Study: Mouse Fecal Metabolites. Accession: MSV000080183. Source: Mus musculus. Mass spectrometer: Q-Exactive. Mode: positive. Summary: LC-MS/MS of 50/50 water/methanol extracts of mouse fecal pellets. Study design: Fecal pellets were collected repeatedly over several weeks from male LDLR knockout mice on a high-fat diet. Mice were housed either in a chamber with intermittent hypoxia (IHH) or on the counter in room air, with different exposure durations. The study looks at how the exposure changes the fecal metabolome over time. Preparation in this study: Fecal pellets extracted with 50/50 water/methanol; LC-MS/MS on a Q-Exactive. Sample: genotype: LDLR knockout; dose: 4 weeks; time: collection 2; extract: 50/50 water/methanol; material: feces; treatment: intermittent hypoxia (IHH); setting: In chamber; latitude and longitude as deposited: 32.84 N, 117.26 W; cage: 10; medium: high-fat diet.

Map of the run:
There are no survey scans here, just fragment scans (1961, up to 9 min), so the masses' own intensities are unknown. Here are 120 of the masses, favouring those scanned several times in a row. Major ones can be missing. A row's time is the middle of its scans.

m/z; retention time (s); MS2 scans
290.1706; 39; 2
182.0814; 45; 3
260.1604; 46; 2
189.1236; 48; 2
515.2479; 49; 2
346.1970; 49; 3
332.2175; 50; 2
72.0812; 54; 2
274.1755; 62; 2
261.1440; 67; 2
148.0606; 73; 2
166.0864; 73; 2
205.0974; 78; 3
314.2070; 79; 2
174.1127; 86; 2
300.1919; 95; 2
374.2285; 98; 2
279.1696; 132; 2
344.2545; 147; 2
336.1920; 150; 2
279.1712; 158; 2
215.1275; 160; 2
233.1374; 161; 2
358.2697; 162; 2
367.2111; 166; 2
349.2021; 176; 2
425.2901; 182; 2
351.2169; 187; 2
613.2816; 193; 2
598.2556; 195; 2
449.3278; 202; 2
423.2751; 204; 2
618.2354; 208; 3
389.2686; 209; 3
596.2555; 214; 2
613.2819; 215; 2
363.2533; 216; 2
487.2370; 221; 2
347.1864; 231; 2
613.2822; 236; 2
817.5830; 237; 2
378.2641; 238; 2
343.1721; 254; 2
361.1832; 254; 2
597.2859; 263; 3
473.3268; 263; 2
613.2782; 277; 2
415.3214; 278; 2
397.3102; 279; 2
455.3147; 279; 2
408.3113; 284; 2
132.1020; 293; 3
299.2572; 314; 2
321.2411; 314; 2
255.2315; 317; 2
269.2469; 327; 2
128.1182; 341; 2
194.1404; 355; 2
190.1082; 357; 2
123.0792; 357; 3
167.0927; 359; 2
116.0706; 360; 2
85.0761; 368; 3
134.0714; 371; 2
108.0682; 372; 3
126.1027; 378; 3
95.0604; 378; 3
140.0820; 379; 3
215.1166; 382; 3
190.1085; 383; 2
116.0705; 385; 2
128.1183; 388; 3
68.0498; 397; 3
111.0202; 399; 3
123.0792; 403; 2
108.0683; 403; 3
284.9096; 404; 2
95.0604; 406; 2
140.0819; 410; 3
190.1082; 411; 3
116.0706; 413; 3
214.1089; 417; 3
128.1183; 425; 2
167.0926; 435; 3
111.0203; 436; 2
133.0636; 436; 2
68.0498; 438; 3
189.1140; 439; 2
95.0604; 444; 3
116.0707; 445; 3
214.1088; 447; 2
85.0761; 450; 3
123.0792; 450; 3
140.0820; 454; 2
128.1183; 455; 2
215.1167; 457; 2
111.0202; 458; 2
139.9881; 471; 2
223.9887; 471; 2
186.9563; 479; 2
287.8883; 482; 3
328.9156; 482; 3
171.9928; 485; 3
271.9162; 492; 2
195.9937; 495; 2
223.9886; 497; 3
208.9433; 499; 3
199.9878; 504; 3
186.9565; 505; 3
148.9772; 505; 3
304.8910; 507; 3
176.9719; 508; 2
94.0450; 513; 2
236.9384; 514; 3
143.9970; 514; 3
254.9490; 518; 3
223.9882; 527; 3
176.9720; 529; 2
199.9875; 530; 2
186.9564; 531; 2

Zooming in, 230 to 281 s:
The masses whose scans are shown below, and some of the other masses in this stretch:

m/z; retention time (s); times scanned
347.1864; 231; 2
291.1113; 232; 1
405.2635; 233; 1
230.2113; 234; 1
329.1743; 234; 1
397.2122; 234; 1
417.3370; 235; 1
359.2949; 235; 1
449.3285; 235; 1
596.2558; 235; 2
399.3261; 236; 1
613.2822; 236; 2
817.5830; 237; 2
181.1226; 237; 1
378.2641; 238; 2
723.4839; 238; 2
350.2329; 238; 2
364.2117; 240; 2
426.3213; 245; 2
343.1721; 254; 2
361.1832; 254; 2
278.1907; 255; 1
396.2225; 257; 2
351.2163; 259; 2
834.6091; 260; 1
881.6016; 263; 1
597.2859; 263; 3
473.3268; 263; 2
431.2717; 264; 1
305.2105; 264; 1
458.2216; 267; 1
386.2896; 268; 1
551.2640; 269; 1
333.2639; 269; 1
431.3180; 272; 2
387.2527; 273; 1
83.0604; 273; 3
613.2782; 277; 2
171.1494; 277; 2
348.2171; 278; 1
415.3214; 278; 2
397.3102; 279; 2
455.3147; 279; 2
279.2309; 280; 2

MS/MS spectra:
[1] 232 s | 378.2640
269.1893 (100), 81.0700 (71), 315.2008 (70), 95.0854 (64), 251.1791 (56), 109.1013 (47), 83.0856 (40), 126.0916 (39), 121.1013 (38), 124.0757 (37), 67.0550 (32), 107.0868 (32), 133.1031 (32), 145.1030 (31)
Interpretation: Composition C22H36NO4+; not identified further. (p = 0.99).
Peak assignments:
269.1893 = C19H25O+
251.1791 = C19H23+
121.1013 = C9H13+
109.1013 = C8H13+
95.0854 = C7H11+
83.0856 = C6H11+
81.0700 = C6H9+
67.0550 = C5H7+

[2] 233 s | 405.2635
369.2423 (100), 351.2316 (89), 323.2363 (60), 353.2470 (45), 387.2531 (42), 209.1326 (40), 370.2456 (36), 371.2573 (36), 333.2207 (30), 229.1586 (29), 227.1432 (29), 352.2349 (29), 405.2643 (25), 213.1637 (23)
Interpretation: Composition C24H37O5+; not identified further. (p = 1.00).
Peak assignments:
405.2643 = precursor
387.2531 = C24H35O4+
369.2423 = C24H33O3+
351.2316 = C24H31O2+
333.2207 = C24H29O+
323.2363 = C23H31O+
229.1586 = C16H21O+
227.1432 = C16H19O+
213.1637 = C16H21+
209.1326 = C16H17+

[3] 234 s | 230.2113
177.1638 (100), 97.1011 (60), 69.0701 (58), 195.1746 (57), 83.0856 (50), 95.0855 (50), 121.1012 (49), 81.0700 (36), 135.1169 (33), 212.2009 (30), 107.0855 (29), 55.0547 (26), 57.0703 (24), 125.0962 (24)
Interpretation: Composition C13H28NO2+; not identified further. (p = 0.99).
Peak assignments:
212.2009 = C13H26NO+
195.1746 = C13H23O+
177.1638 = C13H21+
135.1169 = C10H15+
125.0962 = C8H13O+
121.1012 = C9H13+
107.0855 = C8H11+
97.1011 = C7H13+
95.0855 = C7H11+
83.0856 = C6H11+
81.0700 = C6H9+
69.0701 = C5H9+
57.0703 = C4H9+
55.0547 = C4H7+

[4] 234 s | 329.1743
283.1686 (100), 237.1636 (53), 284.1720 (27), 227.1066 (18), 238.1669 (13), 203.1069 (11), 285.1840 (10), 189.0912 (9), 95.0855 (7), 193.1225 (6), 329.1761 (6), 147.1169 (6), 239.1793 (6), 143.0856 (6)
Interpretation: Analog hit: Gibberellin A12 | C=C1CC23CC1CCC2C1(C)CCCC(C)(C(=O)O)C1C3C(=O)O | [M+H]+ | delta -4.0313 | -H4. (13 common, 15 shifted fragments) Formula C20H24O4, [M+H]+. The formula is firmer than the structure.
Peak assignments:
329.1761 = precursor
283.1686 = C19H23O2+
239.1793 = C18H23+
237.1636 = C18H21+
227.1066 = C15H15O2+
193.1225 = C12H17O2+
189.0912 = C12H13O2+
147.1169 = C11H15+
143.0856 = C11H11+
95.0855 = C7H11+

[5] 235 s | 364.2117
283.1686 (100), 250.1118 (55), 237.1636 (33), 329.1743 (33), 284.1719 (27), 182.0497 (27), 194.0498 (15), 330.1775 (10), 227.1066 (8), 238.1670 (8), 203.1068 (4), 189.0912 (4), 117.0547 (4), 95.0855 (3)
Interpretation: C20H30NO5+; most likely C20H26O5 as [M+NH4]+. No structure assigned. (p = 0.94). Likely class: Prenol lipids.
Chance of each structure for C20H26O5 [M+NH4]+:
CC(C(=O)O)c1ccc2c(c1)C(O)CC1C(C)(C(=O)O)CCCC21C (in silico) (8%)
CC(CO)c1ccc2c(c1)C(=O)CC1C(C)(C(=O)O)CCC(O)C21C (5%)
other (87%)
Peak assignments:
329.1743 = C20H25O4+
283.1686 = C19H23O2+
237.1636 = C18H21+
203.1068 = C13H15O2+
189.0912 = C12H13O2+

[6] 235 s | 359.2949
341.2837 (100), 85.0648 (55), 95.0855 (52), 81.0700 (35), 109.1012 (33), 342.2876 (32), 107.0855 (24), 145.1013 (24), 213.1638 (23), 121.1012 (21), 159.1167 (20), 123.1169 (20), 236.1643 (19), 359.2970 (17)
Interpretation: Composition C24H39O2+; not identified further. (p = 1.00).
Peak assignments:
359.2970 = precursor
341.2837 = C24H37O+
213.1638 = C16H21+
159.1167 = C12H15+
145.1013 = C11H13+
123.1169 = C9H15+
121.1012 = C9H13+
109.1012 = C8H13+
107.0855 = C8H11+
95.0855 = C7H11+
85.0648 = C5H9O+
81.0700 = C6H9+

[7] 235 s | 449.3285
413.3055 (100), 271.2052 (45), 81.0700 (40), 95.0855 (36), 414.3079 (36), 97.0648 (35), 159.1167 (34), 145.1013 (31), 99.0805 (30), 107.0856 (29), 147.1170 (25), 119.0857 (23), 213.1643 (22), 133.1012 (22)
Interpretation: Composition C27H45O5+; not identified further. (p = 0.98). Likely class: Steroids and steroid derivatives.
Peak assignments:
413.3055 = C27H41O3+
271.2052 = C19H27O+
213.1643 = C16H21+
159.1167 = C12H15+
147.1170 = C11H15+
145.1013 = C11H13+
133.1012 = C10H13+
119.0857 = C9H11+
107.0856 = C8H11+
99.0805 = C6H11O+
97.0648 = C6H9O+
95.0855 = C7H11+
81.0700 = C6H9+

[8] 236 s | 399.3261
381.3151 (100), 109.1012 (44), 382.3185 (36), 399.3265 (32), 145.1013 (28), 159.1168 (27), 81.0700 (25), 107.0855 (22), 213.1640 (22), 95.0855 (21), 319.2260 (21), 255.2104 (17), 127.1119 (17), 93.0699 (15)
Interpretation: Composition C27H43O2+; not identified further. (p = 1.00).
Peak assignments:
399.3265 = precursor
381.3151 = C27H41O+
255.2104 = C19H27+
213.1640 = C16H21+
159.1168 = C12H15+
145.1013 = C11H13+
127.1119 = C8H15O+
109.1012 = C8H13+
107.0855 = C8H11+
95.0855 = C7H11+
93.0699 = C7H9+
81.0700 = C6H9+

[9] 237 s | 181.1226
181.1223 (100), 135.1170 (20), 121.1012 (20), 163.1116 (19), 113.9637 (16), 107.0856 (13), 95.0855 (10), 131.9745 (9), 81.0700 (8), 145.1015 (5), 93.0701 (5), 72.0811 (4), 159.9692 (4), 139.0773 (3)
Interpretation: Likely Dihydroactinidiolide, CC1(C)CCCC2(C)OC(=O)C=C12 (C11H16O2, [M+H]+). (p = 0.80).
Chance of each structure for C11H16O2 [M+H]+:
Dihydroactinidiolide, CC1(C)CCCC2(C)OC(=O)C=C12 (80%)
other (20%)
Peak assignments:
181.1223 = precursor
163.1116 = C11H15O+
145.1015 = C11H13+
135.1170 = C10H15+
121.1012 = C9H13+
107.0856 = C8H11+
95.0855 = C7H11+
93.0701 = C7H9+
81.0700 = C6H9+

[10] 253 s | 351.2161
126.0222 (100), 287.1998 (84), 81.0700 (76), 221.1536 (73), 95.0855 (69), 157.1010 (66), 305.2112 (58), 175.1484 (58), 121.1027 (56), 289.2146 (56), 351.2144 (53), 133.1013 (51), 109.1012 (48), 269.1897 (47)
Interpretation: C20H31O5+; most likely C20H30O5 as [M+H]+. No structure assigned. (p = 0.82).
Peak assignments:
351.2144 = precursor
305.2112 = C19H29O3+
289.2146 = C19H29O2+
287.1998 = C19H27O2+
269.1897 = C19H25O+
221.1536 = C14H21O2+
175.1484 = C13H19+
157.1010 = C12H13+
133.1013 = C10H13+
109.1012 = C8H13+
95.0855 = C7H11+
81.0700 = C6H9+

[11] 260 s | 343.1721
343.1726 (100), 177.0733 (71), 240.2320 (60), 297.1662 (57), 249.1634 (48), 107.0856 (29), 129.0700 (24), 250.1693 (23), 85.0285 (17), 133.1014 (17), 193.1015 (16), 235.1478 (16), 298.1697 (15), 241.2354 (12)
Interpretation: Tentative composition C21H27O2S+. (p = 0.58).
Peak assignments:
343.1726 = precursor
297.1662 = C20H25S+
249.1634 = C19H21+
235.1478 = C18H19+
193.1015 = C15H13+
177.0733 = C11H13S+
133.1014 = C10H13+
129.0700 = C10H9+
107.0856 = C8H11+
85.0285 = C4H5O2+

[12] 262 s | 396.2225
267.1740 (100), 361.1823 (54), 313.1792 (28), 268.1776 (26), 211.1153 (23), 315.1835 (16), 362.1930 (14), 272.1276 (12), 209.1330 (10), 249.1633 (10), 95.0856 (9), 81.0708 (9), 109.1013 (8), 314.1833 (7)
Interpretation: Tentative composition C21H34NO4S+. (p = 0.53).
Peak assignments:
362.1930 = C21H30O3S+•
361.1823 = C21H29O3S+
315.1835 = C19H25NO3+•
313.1792 = C20H25O3+
267.1740 = C19H23O+
249.1633 = C19H21+
211.1153 = C12H19OS+
209.1330 = C16H17+
109.1013 = C8H13+
95.0856 = C7H11+
81.0708 = C6H9+

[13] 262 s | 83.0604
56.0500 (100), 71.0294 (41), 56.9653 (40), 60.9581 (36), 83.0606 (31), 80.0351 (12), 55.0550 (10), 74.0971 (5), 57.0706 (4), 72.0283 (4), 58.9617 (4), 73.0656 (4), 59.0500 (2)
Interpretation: Composition C4H7N2+; not identified further. This scan alone may not settle the call.

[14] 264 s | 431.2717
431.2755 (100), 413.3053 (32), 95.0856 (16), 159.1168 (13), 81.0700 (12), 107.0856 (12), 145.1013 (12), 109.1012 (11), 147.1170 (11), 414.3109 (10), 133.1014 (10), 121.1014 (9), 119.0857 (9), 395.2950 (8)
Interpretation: Precursor loses HCl to 395.2950. Small ions: 159.1168 C12H15+, 147.1170 C11H15+, 145.1013 C11H13+, 133.1014 C10H13+, 121.1014 C9H13+, 119.0857 C9H11+, 109.1012 C8H13+, 107.0856 C8H11+, 95.0856 C7H11+, 81.0700 C6H9+.

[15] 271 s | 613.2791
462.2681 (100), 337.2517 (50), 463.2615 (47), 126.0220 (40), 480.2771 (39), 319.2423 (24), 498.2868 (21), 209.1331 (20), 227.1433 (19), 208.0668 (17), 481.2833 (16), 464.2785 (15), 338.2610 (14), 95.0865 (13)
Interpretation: Tentatively 3-Sulfocholyltaurine, CC(CCC(=O)NCCS(=O)(=O)O)C1CCC2C3C(O)CC4CC(OS(=O)(=O)O)CCC4(C)C3CC(O)C12C or a related isomer (C26H45NO10S2, [M+NH4]+). (p = 0.52).
Chance of each structure for C26H45NO10S2 [M+NH4]+:
3-Sulfocholyltaurine, CC(CCC(=O)NCCS(=O)(=O)O)C1CCC2C3C(O)CC4CC(OS(=O)(=O)O)CCC4(C)C3CC(O)C12C (27%)
CC(CCC(=O)NCCS(=O)(=O)O)C1CCC2C3C(OS(=O)(=O)O)CC4CC(O)CCC4(C)C3CC(O)C12C (14%)
CC(CCC(=O)NCCS(=O)(=O)O)C1CCC2C3C(O)CC4CC(O)CCC4(C)C3CC(OS(=O)(=O)O)C12C (in silico) (3%)
other (56%)
Peak assignments:
463.2615 = C25H39N2O4S+
338.2610 = C24H34O+•
227.1433 = C16H19O+
208.0668 = C10H12N2OS+•
126.0220 = C2H8NO3S+
95.0865 = C7H11+

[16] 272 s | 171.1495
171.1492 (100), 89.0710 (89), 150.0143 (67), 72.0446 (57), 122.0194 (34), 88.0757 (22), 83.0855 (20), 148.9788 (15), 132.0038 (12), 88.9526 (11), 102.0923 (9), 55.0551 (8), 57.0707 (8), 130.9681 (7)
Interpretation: Tentatively 3-Cyclohexyl-1,1-dimethylurea, CN(C)C(=O)NC1CCCCC1 (C9H18N2O, [M+H]+). (p = 0.61).
Chance of each structure for C9H18N2O [M+H]+:
3-Cyclohexyl-1,1-dimethylurea, CN(C)C(=O)NC1CCCCC1 (61%)
other (39%)
Peak assignments:
171.1492 = precursor
102.0923 = C5H12NO+
89.0710 = C3H9N2O+
88.0757 = C4H10NO+
83.0855 = C6H11+
72.0446 = C3H6NO+
57.0707 = C4H9+
55.0551 = C4H7+

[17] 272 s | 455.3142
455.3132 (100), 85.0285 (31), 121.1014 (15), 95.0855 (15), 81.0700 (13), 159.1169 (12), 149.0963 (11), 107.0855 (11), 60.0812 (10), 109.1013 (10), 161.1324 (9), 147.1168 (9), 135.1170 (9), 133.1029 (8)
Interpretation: Tentative composition C27H44NaO4+. (p = 0.60).
Chance of each structure for C27H44O4 [M+Na]+:
Calcitetrol, C=C1C(=CC=C2CCCC3(C)C2CCC3C(C)CCC(O)C(C)(C)O)CC(O)CC1O (47%)
other (53%)
Peak assignments:
455.3132 = precursor
161.1324 = C12H17+
159.1169 = C12H15+
149.0963 = C10H13O+
147.1168 = C11H15+
135.1170 = C10H15+
121.1014 = C9H13+
109.1013 = C8H13+
107.0855 = C8H11+
95.0855 = C7H11+
85.0285 = C4H5O2+
81.0700 = C6H9+

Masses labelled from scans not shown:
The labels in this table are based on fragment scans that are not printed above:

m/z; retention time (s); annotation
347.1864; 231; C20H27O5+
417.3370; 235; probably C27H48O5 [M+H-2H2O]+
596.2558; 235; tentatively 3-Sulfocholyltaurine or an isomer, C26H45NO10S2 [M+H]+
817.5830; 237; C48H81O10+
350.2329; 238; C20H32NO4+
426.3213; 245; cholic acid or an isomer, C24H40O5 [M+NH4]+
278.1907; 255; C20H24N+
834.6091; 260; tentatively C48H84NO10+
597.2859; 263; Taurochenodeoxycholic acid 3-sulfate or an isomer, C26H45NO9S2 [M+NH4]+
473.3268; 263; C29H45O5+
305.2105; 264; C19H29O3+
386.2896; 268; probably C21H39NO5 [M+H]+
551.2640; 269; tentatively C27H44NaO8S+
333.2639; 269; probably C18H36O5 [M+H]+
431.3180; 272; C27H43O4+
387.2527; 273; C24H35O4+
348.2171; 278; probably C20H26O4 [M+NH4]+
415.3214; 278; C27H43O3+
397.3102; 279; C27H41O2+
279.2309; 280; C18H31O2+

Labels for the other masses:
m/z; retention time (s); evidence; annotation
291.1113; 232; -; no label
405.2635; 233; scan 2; C24H37O5+
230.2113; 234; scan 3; C13H28NO2+
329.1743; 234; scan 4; probably C20H24O4 [M+H]+
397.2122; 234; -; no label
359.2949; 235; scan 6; C24H39O2+
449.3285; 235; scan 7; C27H45O5+
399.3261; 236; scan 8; C27H43O2+
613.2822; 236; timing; probably [M+NH4]+ of the molecule that gives 596.2558 (tentatively 3-Sulfocholyltaurine or an isomer)
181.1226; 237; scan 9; likely Dihydroactinidiolide, C11H16O2 [M+H]+
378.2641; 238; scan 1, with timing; probably [2M+NH4]+ of the molecule that gives 181.1226 (likely Dihydroactinidiolide)
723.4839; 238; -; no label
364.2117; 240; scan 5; probably C20H26O5 [M+NH4]+
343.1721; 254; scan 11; tentatively C21H27O2S+
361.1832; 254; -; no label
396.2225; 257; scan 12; tentatively C21H34NO4S+
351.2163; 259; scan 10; probably C20H30O5 [M+H]+
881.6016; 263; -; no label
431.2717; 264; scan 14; no label
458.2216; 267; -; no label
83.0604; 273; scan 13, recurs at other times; probably C4H7N2+ (perhaps background, or a peak's tail)
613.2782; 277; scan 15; tentatively 3-Sulfocholyltaurine or an isomer, C26H45NO10S2 [M+NH4]+
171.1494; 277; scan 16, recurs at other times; tentatively 3-Cyclohexyl-1,1-dimethylurea, C9H18N2O [M+H]+ (perhaps background, or a peak's tail)
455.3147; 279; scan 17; tentatively C27H44NaO4+

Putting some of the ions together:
- At 235 s, 2 masses probably come from one molecule, tentatively 3-Sulfocholyltaurine or an isomer (C26H45NO10S2): 596.2558 [M+H]+ and 613.2822 [M+NH4]+.
- At 237 s, 2 masses probably come from one molecule, likely Dihydroactinidiolide (C11H16O2): 181.1226 [M+H]+ and 378.2641 [2M+NH4]+.